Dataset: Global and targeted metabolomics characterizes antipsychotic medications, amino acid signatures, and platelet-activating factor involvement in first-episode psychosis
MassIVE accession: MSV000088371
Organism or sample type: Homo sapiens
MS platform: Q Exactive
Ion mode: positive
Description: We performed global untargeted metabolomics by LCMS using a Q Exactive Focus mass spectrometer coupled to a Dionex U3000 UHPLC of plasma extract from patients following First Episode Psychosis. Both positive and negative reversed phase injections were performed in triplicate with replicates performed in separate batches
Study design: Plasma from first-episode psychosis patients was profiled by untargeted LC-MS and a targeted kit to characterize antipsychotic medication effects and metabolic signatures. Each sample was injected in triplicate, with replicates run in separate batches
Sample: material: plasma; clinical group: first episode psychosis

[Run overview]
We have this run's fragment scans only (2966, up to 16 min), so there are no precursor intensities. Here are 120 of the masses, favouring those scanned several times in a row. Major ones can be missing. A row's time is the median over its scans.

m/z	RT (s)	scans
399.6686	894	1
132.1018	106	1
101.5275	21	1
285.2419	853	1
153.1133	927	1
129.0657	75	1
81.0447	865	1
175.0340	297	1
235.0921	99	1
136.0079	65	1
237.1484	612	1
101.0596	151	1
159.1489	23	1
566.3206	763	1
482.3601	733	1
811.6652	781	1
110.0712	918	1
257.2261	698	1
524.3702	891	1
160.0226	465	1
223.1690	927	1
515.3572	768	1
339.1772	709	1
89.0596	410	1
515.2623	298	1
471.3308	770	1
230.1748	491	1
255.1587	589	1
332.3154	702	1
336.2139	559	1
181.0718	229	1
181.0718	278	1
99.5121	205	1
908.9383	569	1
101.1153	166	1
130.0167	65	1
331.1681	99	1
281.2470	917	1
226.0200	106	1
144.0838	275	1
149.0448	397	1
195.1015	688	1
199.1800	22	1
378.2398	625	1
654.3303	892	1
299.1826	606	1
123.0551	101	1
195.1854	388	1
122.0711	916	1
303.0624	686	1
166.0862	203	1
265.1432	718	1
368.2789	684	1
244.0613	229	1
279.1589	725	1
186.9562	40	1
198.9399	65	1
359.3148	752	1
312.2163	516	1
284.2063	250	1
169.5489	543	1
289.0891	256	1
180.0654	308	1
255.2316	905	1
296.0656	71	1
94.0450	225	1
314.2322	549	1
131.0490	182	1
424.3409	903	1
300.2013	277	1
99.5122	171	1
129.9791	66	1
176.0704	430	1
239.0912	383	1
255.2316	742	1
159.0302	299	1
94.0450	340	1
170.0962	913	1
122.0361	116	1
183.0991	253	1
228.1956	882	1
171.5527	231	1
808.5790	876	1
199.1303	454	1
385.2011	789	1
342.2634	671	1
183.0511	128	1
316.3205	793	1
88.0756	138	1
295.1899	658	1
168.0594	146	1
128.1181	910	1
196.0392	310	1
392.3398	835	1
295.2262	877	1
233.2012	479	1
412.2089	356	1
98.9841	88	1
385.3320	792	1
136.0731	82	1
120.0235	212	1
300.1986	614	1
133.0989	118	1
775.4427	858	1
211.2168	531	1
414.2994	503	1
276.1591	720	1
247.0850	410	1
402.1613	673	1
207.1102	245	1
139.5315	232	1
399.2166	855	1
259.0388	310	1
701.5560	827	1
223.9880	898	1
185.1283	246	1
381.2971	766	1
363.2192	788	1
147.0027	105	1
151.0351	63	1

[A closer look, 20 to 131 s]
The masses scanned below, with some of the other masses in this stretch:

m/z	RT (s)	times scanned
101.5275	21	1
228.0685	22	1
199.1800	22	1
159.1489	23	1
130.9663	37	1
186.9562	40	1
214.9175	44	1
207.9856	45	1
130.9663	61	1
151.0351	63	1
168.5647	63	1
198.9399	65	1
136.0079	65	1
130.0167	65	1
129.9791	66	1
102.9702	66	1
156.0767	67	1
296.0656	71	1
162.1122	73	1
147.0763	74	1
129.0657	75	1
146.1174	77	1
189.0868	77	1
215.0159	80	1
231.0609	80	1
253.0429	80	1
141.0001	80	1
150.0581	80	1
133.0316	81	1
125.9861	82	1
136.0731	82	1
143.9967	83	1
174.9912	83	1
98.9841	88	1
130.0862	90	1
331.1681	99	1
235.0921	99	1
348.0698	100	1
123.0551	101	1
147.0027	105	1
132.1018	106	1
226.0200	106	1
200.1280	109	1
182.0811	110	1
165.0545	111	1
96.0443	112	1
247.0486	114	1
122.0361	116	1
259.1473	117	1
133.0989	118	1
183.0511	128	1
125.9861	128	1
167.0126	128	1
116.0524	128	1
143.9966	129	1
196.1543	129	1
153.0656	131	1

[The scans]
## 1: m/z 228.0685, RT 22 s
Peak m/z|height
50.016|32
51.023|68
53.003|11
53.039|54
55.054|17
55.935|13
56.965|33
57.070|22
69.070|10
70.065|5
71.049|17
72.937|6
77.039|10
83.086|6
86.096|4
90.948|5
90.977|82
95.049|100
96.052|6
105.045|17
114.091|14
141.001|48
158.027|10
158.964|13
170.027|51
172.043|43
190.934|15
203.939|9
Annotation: C10H14NO3S+; most likely C10H13NO3S as [M+H]+. No structure assigned. Confidence 0.96.
Ranked candidates for C10H13NO3S [M+H]+:
- N-(3-oxobutyl)benzenesulfonamide, CC(=O)CCNS(=O)(=O)c1ccccc1 (0.36)
- not listed (0.64)
Assigned peaks:
- 172.043 C7H10NO2S+ loss of C3H4O
- 170.027 C7H8NO2S+ loss of C3H6O
- 158.027 C6H8NO2S+ loss of C4H6O
- 141.001 C6H5O2S+ loss of C4H9NO
- 114.091 C6H12NO+ loss of C4H2O2S
- 95.049 C6H7O+ loss of C4H7NO2S
- 83.086 C6H11+ loss of C4H3NO3S
- 77.039 C6H5+ loss of C4H9NO3S
- 71.049 C4H7O+ loss of C6H7NO2S
- 70.065 C4H8N+ loss of C6H6O3S
- 69.070 C5H9+ loss of C5H5NO3S
- 57.070 C4H9+ loss of C6H5NO3S
- 55.054 C4H7+ loss of C6H7NO3S
- 53.039 C4H5+ loss of C6H9NO3S
- 53.003 C3HO+ loss of C7H13NO2S
- 51.023 C4H3+ loss of C6H11NO3S
- 50.016 C4H2+•

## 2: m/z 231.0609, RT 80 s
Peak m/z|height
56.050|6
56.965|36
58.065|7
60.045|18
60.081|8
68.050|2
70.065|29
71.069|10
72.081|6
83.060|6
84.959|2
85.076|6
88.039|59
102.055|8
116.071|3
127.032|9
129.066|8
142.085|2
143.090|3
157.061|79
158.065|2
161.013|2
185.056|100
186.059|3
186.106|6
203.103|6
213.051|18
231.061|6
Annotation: [M+H]+ of C8H10N2O6; a weak lead is 2-[4-(carboxymethyl)-2,5-dioxopiperazin-1-yl]acetic acid, O=C(O)CN1CC(=O)N(CC(=O)O)CC1=O or something close to it. Confidence 0.55.
Assigned peaks:
- 231.061 C8H11N2O6+ precursor
- 213.051 C8H9N2O5+ loss of H2O
- 185.056 C7H9N2O4+ loss of CH2O2
- 157.061 C6H9N2O3+ loss of C2H2O3
- 129.066 C5H9N2O2+ loss of C3H2O4
- 102.055 C4H8NO2+ loss of C4H3NO4
- 88.039 C3H6NO2+ loss of C5H5NO4
- 85.076 C4H9N2+ loss of C4H2O6
- 83.060 C4H7N2+ loss of C4H4O6
- 70.065 C4H8N+ loss of C4H3NO6
- 60.045 C2H6NO+ loss of C6H5NO5
- 58.065 C3H8N+ loss of C5H3NO6
- 56.050 C3H6N+ loss of C5H5NO6

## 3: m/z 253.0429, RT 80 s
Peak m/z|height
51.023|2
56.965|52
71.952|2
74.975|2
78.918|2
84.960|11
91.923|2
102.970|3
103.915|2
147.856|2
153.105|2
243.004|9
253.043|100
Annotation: Comes out with scan 2, and together they fit one molecule, C8H10N2O6, as [M+H]+ there and [M+Na]+ here. The ion is then C8H10N2NaO6+.

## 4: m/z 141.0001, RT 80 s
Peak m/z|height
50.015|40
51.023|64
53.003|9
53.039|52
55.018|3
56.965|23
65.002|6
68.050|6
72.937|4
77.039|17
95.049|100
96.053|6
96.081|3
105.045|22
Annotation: The ion is C6H5O2S+. Confidence 1.00.
Assigned peaks:
- 77.039 C6H5+ loss of O2S
- 65.002 C4HO+ loss of C2H4OS
- 53.039 C4H5+ loss of C2O2S
- 53.003 C3HO+ loss of C3H4OS
- 51.023 C4H3+ loss of C2H2O2S
- 50.015 C4H2+•

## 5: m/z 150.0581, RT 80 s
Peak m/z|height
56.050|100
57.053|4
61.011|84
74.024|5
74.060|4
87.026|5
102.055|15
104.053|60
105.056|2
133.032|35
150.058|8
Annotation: Putatively Methionine (C5H11NO2S, [M+H]+): S(C)CCC(N)C(=O)O.
Assigned peaks:
- 150.058 C5H12NO2S+ precursor
- 133.032 C5H9O2S+ loss of NH3
- 104.053 C4H10NS+ loss of CH2O2
- 102.055 C4H8NO2+ loss of CH4S
- 87.026 C4H7S+ loss of CH5NO2
- 74.060 C3H8NO+ loss of C2H4OS
- 74.024 C2H4NO2+ loss of C3H8S
- 61.011 C2H5S+ loss of C3H7NO2
- 56.050 C3H6N+ loss of C2H6O2S

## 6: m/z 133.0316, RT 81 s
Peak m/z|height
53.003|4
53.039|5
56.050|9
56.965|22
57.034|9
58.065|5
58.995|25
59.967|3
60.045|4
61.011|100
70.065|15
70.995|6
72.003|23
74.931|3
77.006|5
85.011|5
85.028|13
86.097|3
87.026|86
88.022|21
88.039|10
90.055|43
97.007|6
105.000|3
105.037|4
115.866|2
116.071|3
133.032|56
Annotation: Appears at about the same time as scan 5, and the two masses fit one molecule, C5H11NO2S, as [M+H]+ there and [M+H-NH3]+ here. Without that clue: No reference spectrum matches. No confident formula. Neutral losses: CH2O2 to 87.026, CH4S to 85.028. Small ions: 85.028 C4H5O2+, 57.034 C3H5O+, 56.050 C3H6N+.

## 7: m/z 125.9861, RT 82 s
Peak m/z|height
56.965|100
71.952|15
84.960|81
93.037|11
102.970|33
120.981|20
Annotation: Reads as inorganic or metal-containing ion. Confidence 0.80.

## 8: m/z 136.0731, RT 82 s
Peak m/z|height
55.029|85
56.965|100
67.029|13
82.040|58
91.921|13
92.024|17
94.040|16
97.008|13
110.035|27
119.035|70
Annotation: Reads as inorganic or metal-containing ion. This scan alone may not settle the call. Confidence 0.77.

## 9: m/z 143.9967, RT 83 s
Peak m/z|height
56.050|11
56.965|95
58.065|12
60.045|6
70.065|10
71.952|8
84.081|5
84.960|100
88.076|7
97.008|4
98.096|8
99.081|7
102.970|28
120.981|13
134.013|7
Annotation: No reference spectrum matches. No confident formula.

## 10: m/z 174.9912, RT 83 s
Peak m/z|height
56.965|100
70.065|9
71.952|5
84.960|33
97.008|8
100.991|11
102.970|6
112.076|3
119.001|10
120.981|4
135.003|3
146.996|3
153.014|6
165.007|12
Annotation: Likely calcium adduct ion: CaC4H7O5+. Confidence 0.93.

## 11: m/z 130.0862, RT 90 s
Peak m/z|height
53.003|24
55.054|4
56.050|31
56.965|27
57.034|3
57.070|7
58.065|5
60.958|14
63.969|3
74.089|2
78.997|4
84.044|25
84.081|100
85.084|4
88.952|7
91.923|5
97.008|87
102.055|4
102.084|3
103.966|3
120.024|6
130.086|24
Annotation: The ion is C6H12NO2+. Confidence 1.00.
Ranked candidates for C6H11NO2 [M+H]+:
- Pipecolic acid, O=C(O)C1CCCCN1 (0.27)
- 2-iminohexanoic acid, CCCCC(=N)C(=O)O (0.04)
- 2-imino-3-methylpentanoic acid, CCC(C)C(=N)C(=O)O (0.03)
- not listed (0.66)
Assigned peaks:
- 130.086 C6H12NO2+ precursor
- 84.081 C5H10N+ loss of CH2O2
- 84.044 C4H6NO+ loss of C2H6O
- 58.065 C3H8N+ loss of C3H4O2
- 57.070 C4H9+ loss of C2H3NO2
- 56.050 C3H6N+ loss of C3H6O2
- 55.054 C4H7+ loss of C2H5NO2
- 53.003 C3HO+

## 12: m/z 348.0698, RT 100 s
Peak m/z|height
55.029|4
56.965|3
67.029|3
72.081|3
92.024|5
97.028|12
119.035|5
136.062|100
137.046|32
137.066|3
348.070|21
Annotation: C10H14N5O7P, seen as [M+H]+. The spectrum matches adenosine 5'-monophosphate, Nc1ncnc2c1ncn2C1OC(COP(=O)(O)O)C(O)C1O (MSI level 2).
Assigned peaks:
- 348.070 C10H15N5O7P+ precursor
- 137.046 C5H5N4O+
- 136.062 C5H6N5+ protonated adenine
- 119.035 C5H3N4+
- 97.028 C5H5O2+
- 92.024 C4H2N3+
- 67.029 C3H3N2+

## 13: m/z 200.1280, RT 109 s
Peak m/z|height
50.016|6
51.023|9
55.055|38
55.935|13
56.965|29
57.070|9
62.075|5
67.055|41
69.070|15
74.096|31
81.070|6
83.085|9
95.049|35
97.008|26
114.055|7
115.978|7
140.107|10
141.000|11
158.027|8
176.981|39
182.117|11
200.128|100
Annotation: The ion is C10H18NO3+. Confidence 1.00.
Assigned peaks:
- 200.128 C10H18NO3+ precursor
- 182.117 C10H16NO2+ loss of H2O
- 140.107 C8H14NO+ loss of C2H4O2
- 114.055 C5H8NO2+ loss of C5H10O
- 95.049 C6H7O+ loss of C4H11NO2
- 83.085 C6H11+ loss of C4H7NO3
- 81.070 C6H9+ loss of C4H9NO3
- 74.096 C4H12N+ loss of C6H6O3
- 69.070 C5H9+ loss of C5H9NO3
- 67.055 C5H7+ loss of C5H11NO3
- 57.070 C4H9+ loss of C6H9NO3
- 55.055 C4H7+ loss of C6H11NO3
- 51.023 C4H3+ loss of C6H15NO3
- 50.016 C4H2+•

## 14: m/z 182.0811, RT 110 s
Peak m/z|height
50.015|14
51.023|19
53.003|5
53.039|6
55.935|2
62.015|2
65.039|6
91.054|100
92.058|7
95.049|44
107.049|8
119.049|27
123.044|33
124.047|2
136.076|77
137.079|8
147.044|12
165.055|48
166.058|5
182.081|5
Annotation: Level 2: Tyrosine | C9H11NO3 | [M+H]+ | NC(Cc1ccc(O)cc1)C(=O)O.
Assigned peaks:
- 182.081 C9H12NO3+ precursor
- 165.055 C9H9O3+ loss of NH3
- 147.044 C9H7O2+ loss of H2O + NH3
- 136.076 C8H10NO+ tyrosine immonium
- 123.044 C7H7O2+ loss of C2H5NO
- 119.049 C8H7O+ loss of CH5NO2
- 107.049 C7H7O+ hydroxybenzyl
- 95.049 C6H7O+ (piece *c1ccc(O)cc1)
- 91.054 C7H7+ benzyl/tropylium
- 65.039 C5H5+ loss of C4H7NO3

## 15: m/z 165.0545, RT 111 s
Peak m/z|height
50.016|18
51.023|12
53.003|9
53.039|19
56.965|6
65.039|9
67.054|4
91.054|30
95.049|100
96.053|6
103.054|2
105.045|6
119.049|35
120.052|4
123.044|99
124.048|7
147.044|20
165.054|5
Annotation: Appears at about the same time as scan 14, and the two masses fit one molecule, C9H11NO3, as [M+H]+ there and [M+H-NH3]+ here. So this ion is probably C9H9O3+.
Assigned peaks:
- 165.054 C9H9O3+ precursor
- 147.044 C9H7O2+ loss of H2O
- 123.044 C7H7O2+ loss of C2H2O
- 119.049 C8H7O+ loss of CH2O2
- 103.054 C8H7+ loss of CH2O3
- 95.049 C6H7O+ loss of C3H2O2
- 91.054 C7H7+ loss of C2H2O3

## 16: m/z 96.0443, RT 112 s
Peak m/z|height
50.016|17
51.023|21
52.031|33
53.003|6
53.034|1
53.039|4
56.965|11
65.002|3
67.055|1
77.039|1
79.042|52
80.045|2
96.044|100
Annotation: The ion is C5H6NO+. Confidence 1.00.
Assigned peaks:
- 96.044 C5H6NO+ precursor
- 79.042 C5H5N+•
- 65.002 C4HO+ loss of CH5N
- 53.039 C4H5+ loss of HNCO
- 53.003 C3HO+ loss of C2H5N
- 51.023 C4H3+ loss of CH3NO
- 50.016 C4H2+•

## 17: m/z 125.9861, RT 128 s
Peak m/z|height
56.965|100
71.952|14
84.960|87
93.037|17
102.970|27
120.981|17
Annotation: Reads as inorganic or metal-containing ion. Confidence 0.80.

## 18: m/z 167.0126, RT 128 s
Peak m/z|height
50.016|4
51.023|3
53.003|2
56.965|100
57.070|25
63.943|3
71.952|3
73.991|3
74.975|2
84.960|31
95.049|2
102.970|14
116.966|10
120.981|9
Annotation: Reads as inorganic or metal-containing ion. Confidence 0.80.

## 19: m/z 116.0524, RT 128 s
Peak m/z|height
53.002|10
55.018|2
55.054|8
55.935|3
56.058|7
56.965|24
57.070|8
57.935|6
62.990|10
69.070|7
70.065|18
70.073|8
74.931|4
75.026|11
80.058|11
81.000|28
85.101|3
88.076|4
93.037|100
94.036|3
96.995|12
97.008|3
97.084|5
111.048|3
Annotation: Likely aluminium adduct ion: AlC3H9N2O+. This scan alone may not settle the call. Confidence 0.73.

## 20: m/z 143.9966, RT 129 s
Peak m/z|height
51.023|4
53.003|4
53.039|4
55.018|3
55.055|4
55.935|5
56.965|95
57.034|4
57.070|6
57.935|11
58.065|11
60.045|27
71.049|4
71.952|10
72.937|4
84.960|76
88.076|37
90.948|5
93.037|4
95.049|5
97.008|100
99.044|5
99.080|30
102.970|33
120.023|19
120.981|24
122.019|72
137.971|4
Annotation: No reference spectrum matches. No confident formula.

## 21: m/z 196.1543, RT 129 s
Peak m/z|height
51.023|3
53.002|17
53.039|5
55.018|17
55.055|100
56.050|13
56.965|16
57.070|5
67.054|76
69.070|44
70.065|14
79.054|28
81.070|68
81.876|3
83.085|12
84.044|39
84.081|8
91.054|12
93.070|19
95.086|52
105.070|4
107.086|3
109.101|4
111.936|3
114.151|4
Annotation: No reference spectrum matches. No confident formula.

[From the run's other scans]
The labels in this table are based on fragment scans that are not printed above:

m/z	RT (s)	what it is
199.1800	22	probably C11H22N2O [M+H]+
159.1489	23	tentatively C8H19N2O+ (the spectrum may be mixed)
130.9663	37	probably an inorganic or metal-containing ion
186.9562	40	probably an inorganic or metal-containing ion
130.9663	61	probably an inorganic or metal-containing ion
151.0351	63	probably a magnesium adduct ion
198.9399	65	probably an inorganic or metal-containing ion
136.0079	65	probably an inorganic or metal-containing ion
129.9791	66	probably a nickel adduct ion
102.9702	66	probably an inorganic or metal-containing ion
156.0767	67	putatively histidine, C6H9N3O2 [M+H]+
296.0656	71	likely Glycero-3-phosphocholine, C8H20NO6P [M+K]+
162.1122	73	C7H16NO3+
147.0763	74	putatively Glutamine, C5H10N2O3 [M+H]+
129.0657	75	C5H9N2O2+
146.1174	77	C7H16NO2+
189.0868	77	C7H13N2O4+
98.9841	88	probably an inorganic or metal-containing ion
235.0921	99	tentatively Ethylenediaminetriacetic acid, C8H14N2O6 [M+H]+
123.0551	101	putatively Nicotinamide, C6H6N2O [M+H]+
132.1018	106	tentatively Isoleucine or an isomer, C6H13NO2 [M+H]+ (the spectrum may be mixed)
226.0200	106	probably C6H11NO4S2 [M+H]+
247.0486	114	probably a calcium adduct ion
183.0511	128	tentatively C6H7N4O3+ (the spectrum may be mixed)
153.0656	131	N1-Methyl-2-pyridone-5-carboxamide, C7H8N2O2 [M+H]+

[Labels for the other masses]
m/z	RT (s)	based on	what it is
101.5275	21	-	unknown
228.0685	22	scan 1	probably C10H13NO3S [M+H]+
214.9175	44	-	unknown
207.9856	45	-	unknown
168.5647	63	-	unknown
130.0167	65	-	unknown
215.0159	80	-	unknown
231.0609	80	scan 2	tentatively 2-[4-(carboxymethyl)-2,5-dioxopiperazin-1-yl]acetic acid or an isomer, C8H10N2O6 [M+H]+
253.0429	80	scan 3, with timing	probably [M+Na]+ of the molecule that gives 231.0609 (C8H10N2O6)
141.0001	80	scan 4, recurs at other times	C6H5O2S+ (perhaps background, or a peak's tail)
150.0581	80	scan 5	putatively Methionine, C5H11NO2S [M+H]+
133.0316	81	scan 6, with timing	probably [M+H-NH3]+ of the molecule that gives 150.0581 (putatively Methionine)
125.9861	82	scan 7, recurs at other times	probably an inorganic or metal-containing ion (perhaps background, or a peak's tail)
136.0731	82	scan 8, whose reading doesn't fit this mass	unknown
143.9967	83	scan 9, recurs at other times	unknown (perhaps background, or a peak's tail)
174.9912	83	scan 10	probably a calcium adduct ion
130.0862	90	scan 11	C6H12NO2+
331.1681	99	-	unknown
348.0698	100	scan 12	putatively adenosine 5'-monophosphate, C10H14N5O7P [M+H]+
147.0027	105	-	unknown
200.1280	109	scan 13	C10H18NO3+
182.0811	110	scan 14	putatively Tyrosine, C9H11NO3 [M+H]+
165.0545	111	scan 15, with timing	probably [M+H-NH3]+ of the molecule that gives 182.0811 (putatively Tyrosine)
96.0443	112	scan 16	C5H6NO+
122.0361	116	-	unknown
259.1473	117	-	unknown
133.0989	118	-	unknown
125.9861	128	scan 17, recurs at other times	probably an inorganic or metal-containing ion (perhaps background, or a peak's tail)
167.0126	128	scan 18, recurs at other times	probably an inorganic or metal-containing ion (perhaps background, or a peak's tail)
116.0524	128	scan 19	probably an aluminium adduct ion
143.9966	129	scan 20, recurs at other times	unknown (perhaps background, or a peak's tail)
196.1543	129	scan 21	unknown

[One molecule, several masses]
- At 80 s, 2 masses probably come from one molecule, tentatively 2-[4-(carboxymethyl)-2,5-dioxopiperazin-1-yl]acetic acid or an isomer (C8H10N2O6): 231.0609 [M+H]+ and 253.0429 [M+Na]+.
- At 80 s, 2 masses probably come from one molecule, putatively Methionine (C5H11NO2S): 150.0581 [M+H]+ and 133.0316 [M+H-NH3]+.
- At 110 s, 2 masses probably come from one molecule, putatively Tyrosine (C9H11NO3): 182.0811 [M+H]+ and 165.0545 [M+H-NH3]+.